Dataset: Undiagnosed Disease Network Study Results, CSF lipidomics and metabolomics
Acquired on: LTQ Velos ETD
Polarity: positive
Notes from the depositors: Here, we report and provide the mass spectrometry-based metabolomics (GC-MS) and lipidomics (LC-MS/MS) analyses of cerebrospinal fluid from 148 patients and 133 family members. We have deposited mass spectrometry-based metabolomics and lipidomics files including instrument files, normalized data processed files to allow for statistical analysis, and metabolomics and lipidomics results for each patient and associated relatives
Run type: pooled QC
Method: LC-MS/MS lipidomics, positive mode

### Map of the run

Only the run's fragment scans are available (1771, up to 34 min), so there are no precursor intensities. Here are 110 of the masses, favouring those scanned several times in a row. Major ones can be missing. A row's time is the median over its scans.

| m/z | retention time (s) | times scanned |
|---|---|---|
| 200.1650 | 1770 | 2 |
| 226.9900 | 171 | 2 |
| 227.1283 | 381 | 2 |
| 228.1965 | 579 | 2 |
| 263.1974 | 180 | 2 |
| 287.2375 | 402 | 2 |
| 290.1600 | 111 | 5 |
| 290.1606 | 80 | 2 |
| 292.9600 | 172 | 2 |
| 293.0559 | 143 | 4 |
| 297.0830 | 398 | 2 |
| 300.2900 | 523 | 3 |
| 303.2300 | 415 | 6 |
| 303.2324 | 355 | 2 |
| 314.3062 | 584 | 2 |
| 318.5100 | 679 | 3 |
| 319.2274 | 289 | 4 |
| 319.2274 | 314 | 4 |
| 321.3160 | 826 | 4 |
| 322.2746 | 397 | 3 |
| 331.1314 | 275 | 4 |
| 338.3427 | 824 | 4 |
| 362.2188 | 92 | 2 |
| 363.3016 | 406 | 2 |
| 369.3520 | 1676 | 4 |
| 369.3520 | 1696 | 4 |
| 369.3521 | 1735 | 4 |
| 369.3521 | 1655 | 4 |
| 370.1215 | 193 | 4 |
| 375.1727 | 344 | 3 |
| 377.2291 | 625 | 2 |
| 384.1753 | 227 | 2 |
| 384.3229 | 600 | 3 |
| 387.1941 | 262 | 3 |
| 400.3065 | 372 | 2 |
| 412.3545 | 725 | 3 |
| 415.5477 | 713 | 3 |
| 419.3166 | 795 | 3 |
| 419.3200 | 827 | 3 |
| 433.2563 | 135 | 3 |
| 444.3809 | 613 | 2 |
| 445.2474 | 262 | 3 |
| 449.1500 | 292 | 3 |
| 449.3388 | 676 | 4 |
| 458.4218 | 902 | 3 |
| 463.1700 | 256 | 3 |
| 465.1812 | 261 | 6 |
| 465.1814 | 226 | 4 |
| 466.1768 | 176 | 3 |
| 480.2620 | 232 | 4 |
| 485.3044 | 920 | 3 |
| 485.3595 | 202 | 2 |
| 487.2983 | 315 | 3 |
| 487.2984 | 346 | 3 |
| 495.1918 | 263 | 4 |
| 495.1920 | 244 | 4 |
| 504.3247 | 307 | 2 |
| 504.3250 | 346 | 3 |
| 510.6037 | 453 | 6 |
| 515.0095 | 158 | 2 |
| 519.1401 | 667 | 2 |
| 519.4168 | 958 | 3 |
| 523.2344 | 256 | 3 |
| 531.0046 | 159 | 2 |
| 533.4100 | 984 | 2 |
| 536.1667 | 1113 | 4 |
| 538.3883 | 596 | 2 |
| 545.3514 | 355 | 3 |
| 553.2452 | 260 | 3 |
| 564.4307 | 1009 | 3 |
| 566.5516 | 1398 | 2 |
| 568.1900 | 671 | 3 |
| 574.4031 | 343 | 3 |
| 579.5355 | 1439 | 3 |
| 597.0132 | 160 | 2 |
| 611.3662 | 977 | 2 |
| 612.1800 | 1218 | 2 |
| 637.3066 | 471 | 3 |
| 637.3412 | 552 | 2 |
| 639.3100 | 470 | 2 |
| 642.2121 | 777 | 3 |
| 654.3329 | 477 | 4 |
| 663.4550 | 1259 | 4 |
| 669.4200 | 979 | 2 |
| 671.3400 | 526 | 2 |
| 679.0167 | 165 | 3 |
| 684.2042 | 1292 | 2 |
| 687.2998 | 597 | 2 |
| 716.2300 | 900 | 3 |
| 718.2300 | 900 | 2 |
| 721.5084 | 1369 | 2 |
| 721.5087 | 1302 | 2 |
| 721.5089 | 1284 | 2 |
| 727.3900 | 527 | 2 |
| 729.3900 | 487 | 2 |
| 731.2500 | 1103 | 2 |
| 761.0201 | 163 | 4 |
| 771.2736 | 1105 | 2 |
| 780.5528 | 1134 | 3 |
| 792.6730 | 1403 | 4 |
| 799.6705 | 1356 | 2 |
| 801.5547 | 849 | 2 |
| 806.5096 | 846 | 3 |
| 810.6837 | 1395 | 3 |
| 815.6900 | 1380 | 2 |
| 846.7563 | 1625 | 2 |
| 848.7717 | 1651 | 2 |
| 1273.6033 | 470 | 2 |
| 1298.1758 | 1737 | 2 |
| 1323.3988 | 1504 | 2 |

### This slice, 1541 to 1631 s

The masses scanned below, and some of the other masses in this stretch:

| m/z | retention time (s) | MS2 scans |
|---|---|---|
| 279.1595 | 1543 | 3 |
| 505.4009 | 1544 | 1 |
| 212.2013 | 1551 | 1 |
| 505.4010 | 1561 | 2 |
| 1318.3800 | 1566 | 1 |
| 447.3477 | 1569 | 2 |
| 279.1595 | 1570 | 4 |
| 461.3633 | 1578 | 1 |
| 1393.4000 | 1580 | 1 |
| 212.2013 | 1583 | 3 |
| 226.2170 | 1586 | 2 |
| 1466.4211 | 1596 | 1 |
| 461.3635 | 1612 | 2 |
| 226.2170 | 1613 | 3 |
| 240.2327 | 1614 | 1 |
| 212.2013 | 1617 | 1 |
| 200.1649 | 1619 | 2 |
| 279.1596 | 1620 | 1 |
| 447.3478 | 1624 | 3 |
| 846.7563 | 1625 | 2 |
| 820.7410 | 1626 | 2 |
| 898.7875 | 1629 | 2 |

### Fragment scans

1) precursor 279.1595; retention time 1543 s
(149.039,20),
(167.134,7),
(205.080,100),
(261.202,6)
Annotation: The ion is C16H23O4+. A better scan would help confirm this. Much of the strong signal is not assigned to this ion.

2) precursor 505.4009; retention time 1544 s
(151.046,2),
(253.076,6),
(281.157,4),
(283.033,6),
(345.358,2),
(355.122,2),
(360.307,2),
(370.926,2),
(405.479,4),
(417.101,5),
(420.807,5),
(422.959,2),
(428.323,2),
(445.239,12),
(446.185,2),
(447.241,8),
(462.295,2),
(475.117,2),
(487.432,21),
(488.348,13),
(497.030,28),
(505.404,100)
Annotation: Tentative composition C30H53N2O4+. A better scan would help confirm this.

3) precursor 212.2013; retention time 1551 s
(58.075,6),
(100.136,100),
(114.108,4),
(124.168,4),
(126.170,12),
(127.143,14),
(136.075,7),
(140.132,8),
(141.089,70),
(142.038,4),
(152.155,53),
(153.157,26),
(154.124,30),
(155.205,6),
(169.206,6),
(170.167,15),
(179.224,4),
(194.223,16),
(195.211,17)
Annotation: Tentative composition C13H26NO+.

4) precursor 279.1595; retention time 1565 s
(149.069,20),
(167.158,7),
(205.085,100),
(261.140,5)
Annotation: The ion is C16H23O4+. A better scan would help confirm this.

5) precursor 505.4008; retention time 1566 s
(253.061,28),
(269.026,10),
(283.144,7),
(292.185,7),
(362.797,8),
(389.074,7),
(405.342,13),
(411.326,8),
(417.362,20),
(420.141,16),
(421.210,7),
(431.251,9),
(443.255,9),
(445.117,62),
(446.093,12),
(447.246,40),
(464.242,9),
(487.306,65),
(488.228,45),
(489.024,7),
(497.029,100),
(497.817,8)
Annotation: Tentative composition C30H53N2O4+. A better scan would help confirm this. Much of the strong signal is not assigned to this ion.

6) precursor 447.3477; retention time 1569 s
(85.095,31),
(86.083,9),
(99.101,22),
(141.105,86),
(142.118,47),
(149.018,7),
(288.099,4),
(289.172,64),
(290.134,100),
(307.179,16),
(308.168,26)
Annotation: Tentative composition C28H47O4+. A better scan would help confirm this. Much of the strong signal is not assigned to this ion.

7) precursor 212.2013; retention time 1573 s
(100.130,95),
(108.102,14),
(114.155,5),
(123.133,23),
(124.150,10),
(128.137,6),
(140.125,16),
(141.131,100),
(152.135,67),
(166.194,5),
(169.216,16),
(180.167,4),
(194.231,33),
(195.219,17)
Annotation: Tentative composition C13H26NO+.

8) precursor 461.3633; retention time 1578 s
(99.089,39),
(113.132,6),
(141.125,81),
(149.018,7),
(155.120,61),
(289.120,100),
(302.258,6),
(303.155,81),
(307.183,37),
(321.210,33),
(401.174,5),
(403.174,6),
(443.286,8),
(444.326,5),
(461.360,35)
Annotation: Tentative composition C29H49O4+. This ion alone may not settle the call. Much of the strong signal is not assigned to this ion.

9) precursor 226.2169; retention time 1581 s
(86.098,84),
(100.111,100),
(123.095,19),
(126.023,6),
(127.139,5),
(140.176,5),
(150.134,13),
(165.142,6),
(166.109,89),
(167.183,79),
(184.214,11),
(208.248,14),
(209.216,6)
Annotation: Tentative composition C14H28NO+. A better scan would help confirm this.

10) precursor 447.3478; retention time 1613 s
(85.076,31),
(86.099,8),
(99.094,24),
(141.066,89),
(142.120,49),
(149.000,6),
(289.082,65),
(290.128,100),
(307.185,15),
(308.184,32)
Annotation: The ion is C28H47O4+. A better scan would help confirm this. Much of the strong signal is not assigned to this ion.

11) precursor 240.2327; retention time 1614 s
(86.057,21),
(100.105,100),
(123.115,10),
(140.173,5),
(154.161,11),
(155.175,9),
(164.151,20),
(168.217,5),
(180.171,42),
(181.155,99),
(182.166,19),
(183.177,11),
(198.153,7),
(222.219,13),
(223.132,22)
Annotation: Tentative composition C15H30NO+. A better scan would help confirm this.

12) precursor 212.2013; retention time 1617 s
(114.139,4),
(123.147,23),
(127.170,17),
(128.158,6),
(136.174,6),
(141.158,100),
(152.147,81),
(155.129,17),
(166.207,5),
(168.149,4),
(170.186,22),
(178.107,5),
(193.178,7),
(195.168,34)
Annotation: Tentative composition C13H26NO+. A better scan would help confirm this.

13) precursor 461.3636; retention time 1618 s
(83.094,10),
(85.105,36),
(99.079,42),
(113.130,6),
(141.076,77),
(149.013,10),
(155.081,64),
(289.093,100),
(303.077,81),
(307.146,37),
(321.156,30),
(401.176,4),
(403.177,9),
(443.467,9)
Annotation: Tentative composition C29H49O4+. A better scan would help confirm this. Much of the strong signal is not assigned to this ion.

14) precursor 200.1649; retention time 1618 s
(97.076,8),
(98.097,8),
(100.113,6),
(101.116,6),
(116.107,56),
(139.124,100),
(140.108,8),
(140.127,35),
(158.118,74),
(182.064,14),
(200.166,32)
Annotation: Tentative composition C11H22NO2+. A better scan would help confirm this.

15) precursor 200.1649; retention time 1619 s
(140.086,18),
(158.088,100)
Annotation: Tentative composition C11H22NO2+. Much of the strong signal is not assigned to this ion.

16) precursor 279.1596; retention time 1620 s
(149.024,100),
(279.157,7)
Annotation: Ion C16H23O4+, likely [M+H]+ of C16H22O4; structure open. Likely class: Benzene and substituted derivatives.
Chance of each structure for C16H22O4 [M+H]+:
  30% Dibutyl phthalate, CCCCOC(=O)c1ccccc1C(=O)OCCCC
  7% Octyl hydrogen phthalate, CCCCCCCCOC(=O)c1ccccc1C(=O)O
  6% Diisobutyl phthalate, CC(C)COC(=O)c1ccccc1C(=O)OCC(C)C
  57% other
Peaks:
  279.157 C16H23O4+ (precursor)
  149.024 C8H5O3+

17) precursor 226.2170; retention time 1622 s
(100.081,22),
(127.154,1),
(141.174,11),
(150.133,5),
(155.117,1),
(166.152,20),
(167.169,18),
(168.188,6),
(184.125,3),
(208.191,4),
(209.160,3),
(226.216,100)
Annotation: Tentative composition C14H28NO+. A better scan would help confirm this.

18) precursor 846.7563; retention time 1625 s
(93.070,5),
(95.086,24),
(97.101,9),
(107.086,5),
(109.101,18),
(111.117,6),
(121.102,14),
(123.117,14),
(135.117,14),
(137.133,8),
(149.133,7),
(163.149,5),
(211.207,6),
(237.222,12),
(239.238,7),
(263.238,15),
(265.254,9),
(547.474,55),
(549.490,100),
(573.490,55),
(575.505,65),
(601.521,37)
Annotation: Level 3: TG 50:3 | C53H96O6 | [M+NH4]+.
Peaks:
  601.521 C39H69O4+
  575.505 C37H67O4+
  573.490 C37H65O4+
  549.490 C35H65O4+
  547.474 C35H63O4+
  265.254 C18H33O+
  263.238 C18H31O+
  239.238 C16H31O+
  237.222 C16H29O+
  211.207 C14H27O+
  163.149 C12H19+
  149.133 C11H17+
  137.133 C10H17+
  135.117 C10H15+
  123.117 C9H15+
  121.102 C9H13+
  111.117 C8H15+
  109.101 C8H13+
  107.086 C8H11+
  97.101 C7H13+
  95.086 C7H11+
  93.070 C7H9+

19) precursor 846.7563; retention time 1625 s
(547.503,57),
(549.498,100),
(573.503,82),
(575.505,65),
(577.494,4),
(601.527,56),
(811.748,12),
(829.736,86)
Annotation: Tentative composition C53H100NO6+. A better scan would help confirm this.

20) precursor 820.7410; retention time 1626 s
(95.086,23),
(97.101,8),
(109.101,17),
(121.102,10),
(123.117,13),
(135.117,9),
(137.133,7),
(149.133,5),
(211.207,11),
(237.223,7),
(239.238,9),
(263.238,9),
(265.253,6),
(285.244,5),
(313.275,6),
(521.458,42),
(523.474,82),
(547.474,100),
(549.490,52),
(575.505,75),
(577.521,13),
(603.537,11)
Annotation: Level 3: TG 48:2 | C51H94O6 | [M+NH4]+. Sum composition; the individual chains are not resolved.
Peaks:
  603.537 C39H71O4+
  577.521 C37H69O4+
  575.505 C37H67O4+
  549.490 C35H65O4+
  547.474 C35H63O4+
  523.474 C33H63O4+
  521.458 C33H61O4+
  313.275 C19H37O3+
  285.244 C17H33O3+
  265.253 C18H33O+
  263.238 C18H31O+
  239.238 C16H31O+
  237.223 C16H29O+
  211.207 C14H27O+
  149.133 C11H17+
  137.133 C10H17+
  135.117 C10H15+
  123.117 C9H15+
  121.102 C9H13+
  109.101 C8H13+
  97.101 C7H13+
  95.086 C7H11+

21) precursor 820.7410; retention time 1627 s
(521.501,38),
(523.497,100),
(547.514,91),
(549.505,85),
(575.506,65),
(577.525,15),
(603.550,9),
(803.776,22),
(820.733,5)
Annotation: The ion is C51H98NO6+. A better scan would help confirm this.

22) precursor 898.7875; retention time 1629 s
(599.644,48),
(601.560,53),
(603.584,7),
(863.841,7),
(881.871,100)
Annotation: Tentative composition C57H104NO6+.

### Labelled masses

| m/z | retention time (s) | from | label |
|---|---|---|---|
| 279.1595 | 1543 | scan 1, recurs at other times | probably C16H23O4+ (the spectrum may be mixed) (perhaps background, or a peak's tail) |
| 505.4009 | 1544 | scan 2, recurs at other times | tentatively C30H53N2O4+ (perhaps background, or a peak's tail) |
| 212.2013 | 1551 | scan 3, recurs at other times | tentatively C13H26NO+ (perhaps background, or a peak's tail) |
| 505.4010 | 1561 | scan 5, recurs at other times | tentatively C30H53N2O4+ (the spectrum may be mixed) (perhaps background, or a peak's tail) |
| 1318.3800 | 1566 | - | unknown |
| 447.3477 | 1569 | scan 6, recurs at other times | tentatively C28H47O4+ (the spectrum may be mixed) (perhaps background, or a peak's tail) |
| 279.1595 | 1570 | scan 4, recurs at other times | probably C16H23O4+ (perhaps background, or a peak's tail) |
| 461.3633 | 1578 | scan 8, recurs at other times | tentatively C29H49O4+ (the spectrum may be mixed) (perhaps background, or a peak's tail) |
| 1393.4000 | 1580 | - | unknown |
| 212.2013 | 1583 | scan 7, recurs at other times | tentatively C13H26NO+ (perhaps background, or a peak's tail) |
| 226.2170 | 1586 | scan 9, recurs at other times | tentatively C14H28NO+ (perhaps background, or a peak's tail) |
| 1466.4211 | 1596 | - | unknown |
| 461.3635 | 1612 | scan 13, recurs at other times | tentatively C29H49O4+ (the spectrum may be mixed) (perhaps background, or a peak's tail) |
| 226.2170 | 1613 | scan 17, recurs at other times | tentatively C14H28NO+ (perhaps background, or a peak's tail) |
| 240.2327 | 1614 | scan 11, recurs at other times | tentatively C15H30NO+ (perhaps background, or a peak's tail) |
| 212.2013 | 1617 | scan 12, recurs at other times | tentatively C13H26NO+ (perhaps background, or a peak's tail) |
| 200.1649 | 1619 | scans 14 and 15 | tentatively C11H22NO2+ |
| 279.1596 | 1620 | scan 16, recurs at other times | probably C16H22O4 [M+H]+ (perhaps background, or a peak's tail) |
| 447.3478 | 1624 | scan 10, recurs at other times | probably C28H47O4+ (the spectrum may be mixed) (perhaps background, or a peak's tail) |
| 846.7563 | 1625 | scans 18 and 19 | TG 50:3, C53H96O6 [M+NH4]+ |
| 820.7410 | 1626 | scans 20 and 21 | TG 48:2, C51H94O6 [M+NH4]+ |
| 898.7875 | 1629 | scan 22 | tentatively C57H104NO6+ |